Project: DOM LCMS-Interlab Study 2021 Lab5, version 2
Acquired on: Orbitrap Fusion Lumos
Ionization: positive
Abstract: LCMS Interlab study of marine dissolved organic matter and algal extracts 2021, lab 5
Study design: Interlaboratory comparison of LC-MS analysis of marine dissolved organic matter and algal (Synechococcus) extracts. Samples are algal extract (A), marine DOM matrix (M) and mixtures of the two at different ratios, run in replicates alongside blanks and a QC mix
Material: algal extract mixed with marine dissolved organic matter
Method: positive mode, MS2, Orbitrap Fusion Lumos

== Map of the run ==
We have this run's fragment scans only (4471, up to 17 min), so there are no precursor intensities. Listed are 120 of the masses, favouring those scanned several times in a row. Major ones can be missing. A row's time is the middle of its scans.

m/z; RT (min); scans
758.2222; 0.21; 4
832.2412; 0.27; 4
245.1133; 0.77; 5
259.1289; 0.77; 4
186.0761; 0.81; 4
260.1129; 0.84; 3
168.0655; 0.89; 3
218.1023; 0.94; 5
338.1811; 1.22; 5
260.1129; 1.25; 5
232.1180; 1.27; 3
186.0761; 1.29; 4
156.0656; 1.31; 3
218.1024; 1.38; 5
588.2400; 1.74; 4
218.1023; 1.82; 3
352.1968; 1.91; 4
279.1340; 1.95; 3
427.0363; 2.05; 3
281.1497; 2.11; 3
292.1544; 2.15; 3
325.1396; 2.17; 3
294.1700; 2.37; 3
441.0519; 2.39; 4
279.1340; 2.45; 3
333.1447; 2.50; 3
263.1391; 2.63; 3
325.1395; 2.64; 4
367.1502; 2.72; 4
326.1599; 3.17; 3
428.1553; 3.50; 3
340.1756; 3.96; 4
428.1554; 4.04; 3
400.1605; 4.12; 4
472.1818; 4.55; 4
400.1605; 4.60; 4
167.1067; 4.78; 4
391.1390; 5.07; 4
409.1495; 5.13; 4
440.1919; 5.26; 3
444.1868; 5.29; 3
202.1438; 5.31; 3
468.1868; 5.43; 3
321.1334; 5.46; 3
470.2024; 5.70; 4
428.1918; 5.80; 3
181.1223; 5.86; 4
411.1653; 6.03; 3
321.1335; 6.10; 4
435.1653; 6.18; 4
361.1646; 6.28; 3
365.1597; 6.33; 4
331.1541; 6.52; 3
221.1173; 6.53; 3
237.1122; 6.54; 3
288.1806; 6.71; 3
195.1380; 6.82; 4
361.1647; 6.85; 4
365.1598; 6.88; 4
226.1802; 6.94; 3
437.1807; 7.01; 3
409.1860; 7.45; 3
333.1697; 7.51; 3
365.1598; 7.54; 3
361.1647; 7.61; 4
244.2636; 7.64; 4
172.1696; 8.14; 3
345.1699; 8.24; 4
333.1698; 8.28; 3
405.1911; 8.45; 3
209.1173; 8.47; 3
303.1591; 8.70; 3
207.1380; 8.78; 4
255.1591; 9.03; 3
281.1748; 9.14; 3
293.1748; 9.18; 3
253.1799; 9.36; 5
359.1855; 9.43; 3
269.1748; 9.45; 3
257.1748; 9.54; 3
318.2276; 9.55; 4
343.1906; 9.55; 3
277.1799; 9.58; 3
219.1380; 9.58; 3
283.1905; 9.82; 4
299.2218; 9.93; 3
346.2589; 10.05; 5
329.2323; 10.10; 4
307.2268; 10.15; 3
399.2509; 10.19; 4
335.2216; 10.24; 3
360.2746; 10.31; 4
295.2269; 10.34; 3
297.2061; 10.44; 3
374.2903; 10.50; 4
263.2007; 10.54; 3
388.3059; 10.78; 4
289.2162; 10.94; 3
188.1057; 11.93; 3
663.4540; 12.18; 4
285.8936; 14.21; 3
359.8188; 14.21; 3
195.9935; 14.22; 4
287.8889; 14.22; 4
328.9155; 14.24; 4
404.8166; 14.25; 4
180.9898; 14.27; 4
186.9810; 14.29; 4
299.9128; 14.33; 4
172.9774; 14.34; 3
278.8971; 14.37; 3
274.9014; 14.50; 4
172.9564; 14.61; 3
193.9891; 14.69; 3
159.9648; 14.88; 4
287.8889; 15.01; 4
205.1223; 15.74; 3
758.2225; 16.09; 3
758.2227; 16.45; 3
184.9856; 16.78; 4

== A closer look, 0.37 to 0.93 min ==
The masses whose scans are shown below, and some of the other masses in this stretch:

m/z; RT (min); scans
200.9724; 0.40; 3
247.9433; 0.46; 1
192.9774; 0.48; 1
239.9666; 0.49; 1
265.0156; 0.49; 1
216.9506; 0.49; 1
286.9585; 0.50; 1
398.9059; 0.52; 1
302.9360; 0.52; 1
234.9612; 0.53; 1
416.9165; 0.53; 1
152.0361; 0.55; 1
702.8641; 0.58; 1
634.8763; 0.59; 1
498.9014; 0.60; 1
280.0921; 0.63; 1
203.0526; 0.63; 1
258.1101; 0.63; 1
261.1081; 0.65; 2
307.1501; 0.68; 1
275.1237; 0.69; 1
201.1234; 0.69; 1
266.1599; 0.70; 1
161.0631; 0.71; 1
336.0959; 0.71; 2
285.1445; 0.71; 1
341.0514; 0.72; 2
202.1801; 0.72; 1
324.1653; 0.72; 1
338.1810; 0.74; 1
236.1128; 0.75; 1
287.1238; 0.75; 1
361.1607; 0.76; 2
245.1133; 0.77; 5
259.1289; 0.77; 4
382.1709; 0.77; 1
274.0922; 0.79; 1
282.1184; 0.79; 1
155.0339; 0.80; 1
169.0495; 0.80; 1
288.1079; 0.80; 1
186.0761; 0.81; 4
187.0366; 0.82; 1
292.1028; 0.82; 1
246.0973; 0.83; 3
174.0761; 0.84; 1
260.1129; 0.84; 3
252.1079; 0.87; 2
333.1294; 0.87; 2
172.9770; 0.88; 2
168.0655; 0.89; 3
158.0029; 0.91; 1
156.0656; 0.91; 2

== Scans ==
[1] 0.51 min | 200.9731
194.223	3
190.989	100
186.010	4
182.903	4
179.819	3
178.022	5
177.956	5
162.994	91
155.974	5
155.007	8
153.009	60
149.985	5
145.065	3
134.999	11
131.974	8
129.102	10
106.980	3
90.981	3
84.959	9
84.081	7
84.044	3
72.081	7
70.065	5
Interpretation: Reads as calcium adduct ion (CaC8H3NO3+).

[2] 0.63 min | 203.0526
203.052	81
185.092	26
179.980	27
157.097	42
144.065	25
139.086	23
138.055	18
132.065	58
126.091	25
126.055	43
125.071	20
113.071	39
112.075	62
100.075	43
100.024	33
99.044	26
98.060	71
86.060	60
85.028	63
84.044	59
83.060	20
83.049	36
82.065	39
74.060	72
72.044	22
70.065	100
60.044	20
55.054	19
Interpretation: Low-mass fragments fit 138.055 C7H8NO2+, 126.055 C6H8NO2+, 98.060 C5H8NO+, 84.044 C4H6NO+, 83.060 C4H7N2+, 83.049 C5H7O+, 82.065 C5H8N+, 72.044 C3H6NO+, 60.044 C2H6NO+. Often a marker: 84.044 (glutamate or glutamine fragment); isomers are possible. No confident formula. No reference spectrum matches.

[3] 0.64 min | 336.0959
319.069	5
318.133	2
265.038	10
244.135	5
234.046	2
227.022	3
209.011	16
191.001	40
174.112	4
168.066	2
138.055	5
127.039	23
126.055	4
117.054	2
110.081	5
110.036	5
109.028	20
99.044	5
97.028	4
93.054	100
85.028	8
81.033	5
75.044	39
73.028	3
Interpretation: [M+NH4]+ of C9H18O10S; a weak lead is O=S(=O)(O)CC1OC(OCC(O)CO)C(O)C(O)C1O or something close to it.
Peak formulas, by exact mass:
75.044 C3H7O2+
81.033 C5H5O+
85.028 C4H5O2+
93.054 C3H9O3+
97.028 C5H5O2+
99.044 C5H7O2+
109.028 C6H5O2+
127.039 C6H7O3+
191.001 C6H7O5S+
209.011 C6H9O6S+
265.038 C9H13O7S+
319.069 C9H19O10S+ loss of NH3

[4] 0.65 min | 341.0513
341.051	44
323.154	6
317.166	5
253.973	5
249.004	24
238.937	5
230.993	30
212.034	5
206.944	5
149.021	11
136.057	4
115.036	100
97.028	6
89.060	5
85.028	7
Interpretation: Elutes with scan 3, and together they fit one molecule, C9H18O10S, as [M+NH4]+ there and [M+Na]+ here. [M+Na]+ of C9H18O10S; a weak lead is O=S(=O)(O)CC1OC(OCC(O)CO)C(O)C(O)C1O or something close to it.
Peak formulas, by exact mass:
85.028 C4H5O2+
89.060 C4H9O2+
97.028 C5H5O2+
115.036 C3H8NaO3+
249.004 C6H10NaO7S+ loss of C3H8O3
341.051 precursor

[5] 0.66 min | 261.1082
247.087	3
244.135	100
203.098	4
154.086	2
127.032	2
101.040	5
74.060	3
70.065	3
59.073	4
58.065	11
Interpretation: Composition C10H17N2O6+; not identified further. A better scan would help confirm this. Much of the strong signal is not assigned to this ion.

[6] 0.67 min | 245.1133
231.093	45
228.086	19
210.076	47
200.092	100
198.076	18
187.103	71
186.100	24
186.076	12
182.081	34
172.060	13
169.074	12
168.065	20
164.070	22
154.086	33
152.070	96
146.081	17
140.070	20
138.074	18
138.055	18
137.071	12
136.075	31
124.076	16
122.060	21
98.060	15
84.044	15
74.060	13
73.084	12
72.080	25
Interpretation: Best ion formula, uncertain: C10H17N2O5+.
Peak formulas, by exact mass:
72.080 C4H10N+
74.060 C3H8NO+
84.044 C4H6NO+
98.060 C5H8NO+
122.060 C7H8NO+
124.076 C7H10NO+
136.075 C8H10NO+
137.071 C7H9N2O+
138.055 C7H8NO2+
140.070 C7H10NO2+
146.081 C6H12NO3+ loss of C4H5NO2
152.070 C8H10NO2+ loss of C2H7NO3
154.086 C8H12NO2+ loss of C2H5NO3
164.070 C9H10NO2+
168.065 C8H10NO3+ loss of C2H7NO2
169.074 C8H11NO3+•
172.060 C7H10NO4+ loss of C3H7NO
182.081 C9H12NO3+ loss of CH5NO2
186.076 C8H12NO4+ loss of C2H5NO
198.076 C9H12NO4+ loss of CH5NO
200.092 C9H14NO4+ loss of CH3NO
210.076 C10H12NO4+ loss of H2O + NH3
228.086 C10H14NO5+ loss of NH3

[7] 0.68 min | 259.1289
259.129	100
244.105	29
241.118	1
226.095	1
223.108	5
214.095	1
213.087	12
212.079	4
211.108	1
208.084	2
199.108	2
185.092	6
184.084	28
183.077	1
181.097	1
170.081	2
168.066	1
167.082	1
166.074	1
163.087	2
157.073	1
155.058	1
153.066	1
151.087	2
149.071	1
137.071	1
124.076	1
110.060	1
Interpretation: Likely formula C11H18N2O5 ([M+H]+, ion C11H19N2O5+).
Possible structures for C11H18N2O5 [M+H]+ (probability):
aplysiapalythine C, CN=C1CC(O)(CO)CC(NCC(=O)O)=C1OC (0.29)
COC1=C(NC=C(O)CO)CC(O)(CO)CC1=N (in silico) (0.06)
other (0.65)
Peak formulas, by exact mass:
137.071 C7H9N2O+
151.087 C8H11N2O+
153.066 C7H9N2O2+
163.087 C9H11N2O+
170.081 C8H12NO3+ loss of C3H7NO2
183.077 C8H11N2O3+ loss of C3H8O2
184.084 C8H12N2O3+•
185.092 C8H13N2O3+ loss of C3H6O2
199.108 C9H15N2O3+ loss of C2H4O2
211.108 C10H15N2O3+ loss of CH4O2
212.079 C9H12N2O4+•
213.087 C9H13N2O4+ loss of C2H6O
223.108 C11H15N2O3+ loss of 2 H2O
241.118 C11H17N2O4+ loss of H2O
244.105 C10H16N2O5+•
259.129 precursor

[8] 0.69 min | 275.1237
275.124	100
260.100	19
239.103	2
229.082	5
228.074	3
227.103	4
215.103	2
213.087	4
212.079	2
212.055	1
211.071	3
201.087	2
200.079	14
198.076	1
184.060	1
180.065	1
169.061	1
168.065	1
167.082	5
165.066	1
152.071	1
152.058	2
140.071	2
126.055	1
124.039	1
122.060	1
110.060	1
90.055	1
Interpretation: Composition C11H19N2O6+; not identified further.
Peak formulas, by exact mass:
90.055 C3H8NO2+
110.060 C6H8NO+
122.060 C7H8NO+
124.039 C6H6NO2+
126.055 C6H8NO2+
140.071 C7H10NO2+
152.058 C7H8N2O2+•
152.071 C8H10NO2+
165.066 C8H9N2O2+
167.082 C8H11N2O2+
168.065 C8H10NO3+
169.061 C7H9N2O3+
180.065 C9H10NO3+
184.060 C8H10NO4+ loss of C3H9NO2
198.076 C9H12NO4+ loss of C2H7NO2
200.079 C8H12N2O4+•
201.087 C8H13N2O4+ loss of C3H6O2
211.071 C9H11N2O4+
212.055 C9H10NO5+
213.087 C9H13N2O4+ loss of C2H6O2
215.103 C9H15N2O4+ loss of C2H4O2
227.103 C10H15N2O4+ loss of CH4O2
228.074 C9H12N2O5+•
229.082 C9H13N2O5+ loss of C2H6O
239.103 C11H15N2O4+ loss of 2 H2O
260.100 C10H16N2O6+•
275.124 precursor

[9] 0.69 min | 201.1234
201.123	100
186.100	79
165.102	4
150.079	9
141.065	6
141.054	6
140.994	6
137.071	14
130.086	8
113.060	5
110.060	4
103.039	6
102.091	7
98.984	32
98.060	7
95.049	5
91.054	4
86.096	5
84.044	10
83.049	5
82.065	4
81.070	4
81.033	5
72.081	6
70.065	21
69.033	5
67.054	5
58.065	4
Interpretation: Composition C9H17N2O3+; not identified further.
Peak formulas, by exact mass:
58.065 C3H8N+
67.054 C5H7+
69.033 C4H5O+
70.065 C4H8N+
72.081 C4H10N+
81.033 C5H5O+
81.070 C6H9+
82.065 C5H8N+
83.049 C5H7O+
84.044 C4H6NO+
86.096 C5H12N+
91.054 C7H7+
95.049 C6H7O+
98.060 C5H8NO+
102.091 C5H12NO+ loss of C4H5NO2
103.039 C4H7O3+ loss of C5H10N2
110.060 C6H8NO+ loss of C3H9NO2
113.060 C6H9O2+ loss of C3H8N2O
130.086 C6H12NO2+ loss of C3H5NO
137.071 C7H9N2O+
141.054 C7H9O3+ loss of C2H8N2
141.065 C6H9N2O2+ loss of C3H8O
150.079 C8H10N2O+•
165.102 C9H13N2O+ loss of 2 H2O
201.123 precursor

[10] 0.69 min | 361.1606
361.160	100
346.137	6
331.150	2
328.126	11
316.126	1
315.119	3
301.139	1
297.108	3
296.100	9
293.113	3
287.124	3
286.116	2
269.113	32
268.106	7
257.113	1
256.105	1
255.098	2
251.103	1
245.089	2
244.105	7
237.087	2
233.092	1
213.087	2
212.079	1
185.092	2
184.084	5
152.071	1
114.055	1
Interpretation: Likely formula C15H24N2O8 ([M+H]+, ion C15H25N2O8+).
Peak formulas, by exact mass:
184.084 C8H12N2O3+•
185.092 C8H13N2O3+
213.087 C9H13N2O4+
244.105 C10H16N2O5+•
255.098 C11H15N2O5+
268.106 C12H16N2O5+•
269.113 C12H17N2O5+ loss of C3H8O3
287.124 C12H19N2O6+ loss of C3H6O2
293.113 C14H17N2O5+
296.100 C13H16N2O6+•
297.108 C13H17N2O6+
315.119 C13H19N2O7+ loss of C2H6O
328.126 C14H20N2O7+•
331.150 C14H23N2O7+ loss of CH2O
346.137 C14H22N2O8+•
361.160 precursor

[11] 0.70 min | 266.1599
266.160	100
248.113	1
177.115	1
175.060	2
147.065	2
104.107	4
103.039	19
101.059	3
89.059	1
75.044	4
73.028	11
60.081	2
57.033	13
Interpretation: Precursor ion composition C11H24NO6+; no structure assigned.
Peak formulas, by exact mass:
57.033 C3H5O+
73.028 C3H5O2+
75.044 C3H7O2+
101.059 C5H9O2+
103.039 C4H7O3+
147.065 C6H11O4+
266.160 precursor

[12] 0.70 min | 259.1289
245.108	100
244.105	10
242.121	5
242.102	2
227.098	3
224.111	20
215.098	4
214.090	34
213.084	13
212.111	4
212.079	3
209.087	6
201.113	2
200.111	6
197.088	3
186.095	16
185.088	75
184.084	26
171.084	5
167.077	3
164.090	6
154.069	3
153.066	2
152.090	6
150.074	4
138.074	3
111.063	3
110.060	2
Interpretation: Composition C11H19N2O5+; not identified further. A better scan would help confirm this. Much of the strong signal is not assigned to this ion.

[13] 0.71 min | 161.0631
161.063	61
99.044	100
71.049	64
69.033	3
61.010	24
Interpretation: Best ion formula, uncertain: C7H13O2S+.
Possible structures for C7H13O2S [M]+ (probability):
[(E)-4-methoxy-4-oxobut-2-enyl]-dimethylsulfanium, COC(=O)C=CC[S+](C)C (0.10)
C=C(C[S+](C)C)C(=O)OC (in silico) (0.05)
CC(=O)C(=O)CC[S+](C)C (in silico) (0.04)
other (0.81)
Peak formulas, by exact mass:
61.010 C2H5S+
71.049 C4H7O+ loss of C3H6OS
99.044 C5H7O2+ loss of C2H6S
161.063 precursor

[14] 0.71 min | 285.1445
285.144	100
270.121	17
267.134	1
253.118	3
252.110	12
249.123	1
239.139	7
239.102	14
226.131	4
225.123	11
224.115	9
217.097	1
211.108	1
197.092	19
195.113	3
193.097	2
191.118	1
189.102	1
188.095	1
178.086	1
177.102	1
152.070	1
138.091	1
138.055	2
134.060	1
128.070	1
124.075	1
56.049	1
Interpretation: [M+H]+ of C13H20N2O5, probably Palythene, CC=CNC1=C(OC)C(=NCC(=O)O)CC(O)(CO)C1.
Possible structures for C13H20N2O5 [M+H]+ (probability):
Palythene, CC=CNC1=C(OC)C(=NCC(=O)O)CC(O)(CO)C1 (0.75)
other (0.25)
Peak formulas, by exact mass:
56.049 C3H6N+
128.070 C6H10NO2+
134.060 C8H8NO+
138.055 C7H8NO2+
138.091 C8H12NO+
177.102 C10H13N2O+
178.086 C10H12NO2+
189.102 C11H13N2O+
191.118 C11H15N2O+ loss of C2H6O4
193.097 C10H13N2O2+ loss of C3H8O3
195.113 C10H15N2O2+ loss of C3H6O3
197.092 C9H13N2O3+ loss of C4H8O2
211.108 C10H15N2O3+ loss of C3H6O2
217.097 C12H13N2O2+
224.115 C11H16N2O3+•
225.123 C11H17N2O3+ loss of C2H4O2
226.131 C11H18N2O3+•
239.102 C11H15N2O4+ loss of C2H6O
239.139 C12H19N2O3+ loss of CH2O2
249.123 C13H17N2O3+ loss of 2 H2O
252.110 C12H16N2O4+•
253.118 C12H17N2O4+ loss of CH4O
267.134 C13H19N2O4+ loss of H2O
270.121 C12H18N2O5+•
285.144 precursor

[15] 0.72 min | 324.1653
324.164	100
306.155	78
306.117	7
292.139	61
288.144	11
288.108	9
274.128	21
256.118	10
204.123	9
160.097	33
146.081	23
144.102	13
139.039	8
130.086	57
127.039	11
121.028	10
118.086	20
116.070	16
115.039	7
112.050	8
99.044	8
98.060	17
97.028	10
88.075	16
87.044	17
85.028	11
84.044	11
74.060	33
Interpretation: Composition C13H26NO8+; not identified further.
Peak formulas, by exact mass:
74.060 C3H8NO+
84.044 C4H6NO+
85.028 C4H5O2+
87.044 C4H7O2+
88.075 C4H10NO+
97.028 C5H5O2+
98.060 C5H8NO+
99.044 C5H7O2+
115.039 C5H7O3+
116.070 C5H10NO2+
118.086 C5H12NO2+
121.028 C7H5O2+
127.039 C6H7O3+
130.086 C6H12NO2+
139.039 C7H7O3+
144.102 C7H14NO2+
146.081 C6H12NO3+
160.097 C7H14NO3+
204.123 C9H18NO4+
256.118 C12H18NO5+
274.128 C12H20NO6+
288.144 C13H22NO6+ loss of 2 H2O
292.139 C12H22NO7+ loss of CH4O
306.155 C13H24NO7+ loss of H2O
324.164 precursor

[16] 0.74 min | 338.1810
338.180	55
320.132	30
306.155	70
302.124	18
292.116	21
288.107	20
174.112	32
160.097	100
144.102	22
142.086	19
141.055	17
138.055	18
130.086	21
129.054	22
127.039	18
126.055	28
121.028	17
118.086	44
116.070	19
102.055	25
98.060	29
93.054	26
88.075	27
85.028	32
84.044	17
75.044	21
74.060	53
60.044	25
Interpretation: Best ion formula, uncertain: C14H28NO8+.
Possible structures for C14H27NO8 [M+H]+ (probability):
COC1CC(OCC(NC(C)=O)C(O)C(C)O)C(O)C(O)C1O (0.08)
COC1OC(CCN2CC(O)C(O)C(CO)C2)C(O)C(O)C1O (0.03)
other (0.89)
Peak formulas, by exact mass:
60.044 C2H6NO+
74.060 C3H8NO+
75.044 C3H7O2+
84.044 C4H6NO+
85.028 C4H5O2+
88.075 C4H10NO+
93.054 C3H9O3+
98.060 C5H8NO+
102.055 C4H8NO2+
116.070 C5H10NO2+
118.086 C5H12NO2+
121.028 C7H5O2+
126.055 C6H8NO2+
127.039 C6H7O3+
129.054 C6H9O3+
130.086 C6H12NO2+
138.055 C7H8NO2+
141.055 C7H9O3+
142.086 C7H12NO2+
144.102 C7H14NO2+
160.097 C7H14NO3+
174.112 C8H16NO3+
306.155 C13H24NO7+ loss of CH4O
338.180 precursor

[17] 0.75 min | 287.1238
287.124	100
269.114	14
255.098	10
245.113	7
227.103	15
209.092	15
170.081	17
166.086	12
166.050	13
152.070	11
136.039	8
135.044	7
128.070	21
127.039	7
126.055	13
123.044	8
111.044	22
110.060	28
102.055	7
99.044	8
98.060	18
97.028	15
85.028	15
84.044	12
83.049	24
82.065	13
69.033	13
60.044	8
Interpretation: Composition C12H19N2O6+; not identified further.
Peak formulas, by exact mass:
60.044 C2H6NO+
69.033 C4H5O+
82.065 C5H8N+
83.049 C5H7O+
84.044 C4H6NO+
85.028 C4H5O2+
97.028 C5H5O2+
98.060 C5H8NO+
99.044 C5H7O2+
102.055 C4H8NO2+
110.060 C6H8NO+
111.044 C6H7O2+
123.044 C7H7O2+
126.055 C6H8NO2+
127.039 C6H7O3+
128.070 C6H10NO2+
135.044 C8H7O2+
136.039 C7H6NO2+
152.070 C8H10NO2+
166.050 C8H8NO3+
166.086 C9H12NO2+
170.081 C8H12NO3+
209.092 C10H13N2O3+ loss of C2H6O3
227.103 C10H15N2O4+ loss of C2H4O2
245.113 C10H17N2O5+ loss of C2H2O
255.098 C11H15N2O5+ loss of CH4O
287.124 precursor

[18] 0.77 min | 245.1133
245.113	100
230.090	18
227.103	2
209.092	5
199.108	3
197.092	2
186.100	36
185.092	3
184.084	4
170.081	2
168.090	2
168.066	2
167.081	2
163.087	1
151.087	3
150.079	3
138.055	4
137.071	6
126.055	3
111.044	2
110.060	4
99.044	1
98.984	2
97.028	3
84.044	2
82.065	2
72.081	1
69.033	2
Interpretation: [M+H]+ of C10H16N2O5, probably Palythine, COC1=C(NCC(=O)O)CC(O)(CO)CC1=N.
Possible structures for C10H16N2O5 [M+H]+ (probability):
Palythine, COC1=C(NCC(=O)O)CC(O)(CO)CC1=N (0.75)
other (0.25)
Peak formulas, by exact mass:
69.033 C4H5O+
82.065 C5H8N+
84.044 C4H6NO+
97.028 C5H5O2+
110.060 C6H8NO+
111.044 C6H7O2+
126.055 C6H8NO2+
137.071 C7H9N2O+
138.055 C7H8NO2+
151.087 C8H11N2O+ loss of C2H6O4
167.081 C8H11N2O2+ loss of C2H6O3
168.066 C8H10NO3+ loss of C2H7NO2
170.081 C8H12NO3+ loss of C2H5NO2
184.084 C8H12N2O3+•
185.092 C8H13N2O3+ loss of C2H4O2
197.092 C9H13N2O3+ loss of CH4O2
199.108 C9H15N2O3+ loss of CH2O2
209.092 C10H13N2O3+ loss of 2 H2O
230.090 C9H14N2O5+•
245.113 precursor

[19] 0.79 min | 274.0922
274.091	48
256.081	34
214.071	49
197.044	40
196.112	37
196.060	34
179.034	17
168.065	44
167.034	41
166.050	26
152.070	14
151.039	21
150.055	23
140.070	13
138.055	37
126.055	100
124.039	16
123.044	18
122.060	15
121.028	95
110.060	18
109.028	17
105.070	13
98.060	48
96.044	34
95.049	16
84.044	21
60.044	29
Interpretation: Composition C11H16NO7+; not identified further.
Peak formulas, by exact mass:
60.044 C2H6NO+
84.044 C4H6NO+
95.049 C6H7O+
96.044 C5H6NO+
98.060 C5H8NO+
105.070 C8H9+
109.028 C6H5O2+
110.060 C6H8NO+
121.028 C7H5O2+
122.060 C7H8NO+
123.044 C7H7O2+
124.039 C6H6NO2+
126.055 C6H8NO2+
138.055 C7H8NO2+
140.070 C7H10NO2+
150.055 C8H8NO2+
151.039 C8H7O3+
152.070 C8H10NO2+
166.050 C8H8NO3+
167.034 C8H7O4+
168.065 C8H10NO3+
179.034 C9H7O4+
196.060 C9H10NO4+ loss of C2H6O3
197.044 C9H9O5+ loss of C2H7NO2
214.071 C9H12NO5+ loss of C2H4O2
256.081 C11H14NO6+ loss of H2O
274.091 precursor

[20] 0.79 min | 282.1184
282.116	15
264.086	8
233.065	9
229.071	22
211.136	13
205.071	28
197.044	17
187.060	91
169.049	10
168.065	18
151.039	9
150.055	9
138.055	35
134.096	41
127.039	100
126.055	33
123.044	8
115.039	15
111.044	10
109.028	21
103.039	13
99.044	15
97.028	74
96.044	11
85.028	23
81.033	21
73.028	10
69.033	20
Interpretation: Composition C10H20NO8+; not identified further.
Peak formulas, by exact mass:
69.033 C4H5O+
73.028 C3H5O2+
81.033 C5H5O+
85.028 C4H5O2+
97.028 C5H5O2+
99.044 C5H7O2+
103.039 C4H7O3+
109.028 C6H5O2+
111.044 C6H7O2+
115.039 C5H7O3+
123.044 C7H7O2+
127.039 C6H7O3+
150.055 C8H8NO2+
151.039 C8H7O3+
168.065 C8H10NO3+
169.049 C8H9O4+
187.060 C8H11O5+
197.044 C9H9O5+
205.071 C8H13O6+ loss of C2H7NO2
229.071 C10H13O6+ loss of 2 H2O + NH3
233.065 C9H13O7+
282.116 precursor

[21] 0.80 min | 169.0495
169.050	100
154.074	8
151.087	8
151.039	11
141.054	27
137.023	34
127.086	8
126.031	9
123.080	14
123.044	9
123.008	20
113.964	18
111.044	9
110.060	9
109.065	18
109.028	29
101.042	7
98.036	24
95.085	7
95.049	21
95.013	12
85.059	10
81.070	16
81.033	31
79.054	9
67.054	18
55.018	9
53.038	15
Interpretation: Composition C8H9O4+; not identified further.
Possible structures for C8H8O4 [M+H]+ (probability):
2,6-Dimethoxyquinone, COC1=CC(=O)C=C(OC)C1=O (0.14)
Aspergilsmin C, COC1OCC=C2OC(=O)C=C21 (0.07)
COC1=CC(=O)C=C(CO)C1=O (0.04)
other (0.75)
Peak formulas, by exact mass:
53.038 C4H5+
55.018 C3H3O+
67.054 C5H7+
79.054 C6H7+ loss of C2H2O4
81.033 C5H5O+ loss of C3H4O3
81.070 C6H9+ loss of C2O4
95.013 C5H3O2+ loss of C3H6O2
95.049 C6H7O+ loss of C2H2O3
109.028 C6H5O2+ loss of C2H4O2
111.044 C6H7O2+ loss of C2H2O2
123.044 C7H7O2+ loss of CH2O2
126.031 C6H6O3+•
137.023 C7H5O3+ loss of CH4O
141.054 C7H9O3+ loss of CO
151.039 C8H7O3+ loss of H2O
169.050 precursor

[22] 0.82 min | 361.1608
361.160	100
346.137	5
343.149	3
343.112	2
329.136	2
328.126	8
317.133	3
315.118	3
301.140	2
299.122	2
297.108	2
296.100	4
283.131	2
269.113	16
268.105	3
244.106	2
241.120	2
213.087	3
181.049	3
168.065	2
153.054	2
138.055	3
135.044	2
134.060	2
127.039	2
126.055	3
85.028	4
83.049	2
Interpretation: Likely formula C15H24N2O8 ([M+H]+, ion C15H25N2O8+). A better scan would help confirm this.
Peak formulas, by exact mass:
83.049 C5H7O+
85.028 C4H5O2+
126.055 C6H8NO2+
127.039 C6H7O3+
134.060 C8H8NO+
135.044 C8H7O2+
138.055 C7H8NO2+
153.054 C8H9O3+
168.065 C8H10NO3+
181.049 C9H9O4+
213.087 C9H13N2O4+
244.106 C10H16N2O5+•
268.105 C12H16N2O5+•
269.113 C12H17N2O5+ loss of C3H8O3
296.100 C13H16N2O6+•
297.108 C13H17N2O6+
315.118 C13H19N2O7+ loss of C2H6O
317.133 C13H21N2O7+ loss of C2H4O
328.126 C14H20N2O7+•
343.149 C15H23N2O7+ loss of H2O
346.137 C14H22N2O8+•
361.160 precursor

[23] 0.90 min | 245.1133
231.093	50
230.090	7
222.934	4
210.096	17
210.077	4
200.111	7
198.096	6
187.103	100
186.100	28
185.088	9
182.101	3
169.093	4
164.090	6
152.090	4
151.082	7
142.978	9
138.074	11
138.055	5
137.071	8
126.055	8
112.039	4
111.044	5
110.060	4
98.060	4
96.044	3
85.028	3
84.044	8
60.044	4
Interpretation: Composition C10H17N2O5+; not identified further. A better scan would help confirm this. Much of the strong signal is not assigned to this ion.

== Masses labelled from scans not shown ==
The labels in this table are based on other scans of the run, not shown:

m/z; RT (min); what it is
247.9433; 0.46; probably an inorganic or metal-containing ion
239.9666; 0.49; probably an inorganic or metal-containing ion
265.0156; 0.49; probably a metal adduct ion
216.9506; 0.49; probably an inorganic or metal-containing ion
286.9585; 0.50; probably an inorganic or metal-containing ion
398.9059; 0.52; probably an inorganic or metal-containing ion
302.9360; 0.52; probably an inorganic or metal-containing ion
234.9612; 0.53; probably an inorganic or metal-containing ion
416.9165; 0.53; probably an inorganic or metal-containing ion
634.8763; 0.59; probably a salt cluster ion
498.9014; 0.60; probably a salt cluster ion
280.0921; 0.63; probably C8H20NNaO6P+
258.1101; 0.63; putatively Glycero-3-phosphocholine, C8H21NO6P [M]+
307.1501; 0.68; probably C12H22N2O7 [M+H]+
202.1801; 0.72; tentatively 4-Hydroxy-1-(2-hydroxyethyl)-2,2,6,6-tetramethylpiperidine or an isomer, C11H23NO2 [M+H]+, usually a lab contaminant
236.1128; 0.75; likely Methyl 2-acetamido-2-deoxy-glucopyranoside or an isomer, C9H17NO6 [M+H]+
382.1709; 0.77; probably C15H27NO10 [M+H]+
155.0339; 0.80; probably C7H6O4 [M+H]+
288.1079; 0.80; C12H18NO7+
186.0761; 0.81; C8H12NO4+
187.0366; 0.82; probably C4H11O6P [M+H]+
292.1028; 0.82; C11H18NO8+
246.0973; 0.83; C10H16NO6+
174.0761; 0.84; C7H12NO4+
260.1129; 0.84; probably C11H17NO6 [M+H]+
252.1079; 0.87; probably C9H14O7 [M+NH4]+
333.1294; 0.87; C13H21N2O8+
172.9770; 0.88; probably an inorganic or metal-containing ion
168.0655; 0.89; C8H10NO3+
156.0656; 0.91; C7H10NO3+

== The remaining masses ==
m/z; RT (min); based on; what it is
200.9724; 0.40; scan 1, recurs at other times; probably a calcium adduct ion (perhaps background, or a peak's tail)
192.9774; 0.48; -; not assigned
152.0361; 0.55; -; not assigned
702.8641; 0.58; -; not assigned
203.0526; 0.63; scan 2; not assigned
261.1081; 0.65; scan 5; probably C10H17N2O6+ (the spectrum may be mixed)
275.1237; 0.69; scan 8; C11H19N2O6+
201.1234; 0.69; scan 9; C9H17N2O3+
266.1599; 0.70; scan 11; C11H24NO6+
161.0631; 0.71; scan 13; tentatively C7H13O2S+
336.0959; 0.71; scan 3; tentatively O=S(=O)(O)CC1OC(OCC(O)CO)C(O)C(O)C1O or an isomer, C9H18O10S [M+NH4]+
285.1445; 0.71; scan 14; likely Palythene, C13H20N2O5 [M+H]+
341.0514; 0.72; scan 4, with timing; probably [M+Na]+ of the molecule that gives 336.0959 (tentatively O=S(=O)(O)CC1OC(OCC(O)CO)C(O)C(O)C1O or an isomer)
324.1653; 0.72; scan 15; C13H26NO8+
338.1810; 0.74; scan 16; tentatively C14H28NO8+
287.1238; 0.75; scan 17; C12H19N2O6+
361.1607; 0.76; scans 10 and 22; probably C15H24N2O8 [M+H]+
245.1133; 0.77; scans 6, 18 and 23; likely Palythine, C10H16N2O5 [M+H]+
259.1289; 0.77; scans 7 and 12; probably C11H18N2O5 [M+H]+
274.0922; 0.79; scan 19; C11H16NO7+
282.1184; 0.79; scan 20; C10H20NO8+
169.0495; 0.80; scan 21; C8H9O4+
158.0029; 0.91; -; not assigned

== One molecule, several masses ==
- At 0.71 min, 2 masses probably come from one molecule, tentatively O=S(=O)(O)CC1OC(OCC(O)CO)C(O)C(O)C1O or an isomer (C9H18O10S): 336.0959 [M+NH4]+ and 341.0514 [M+Na]+.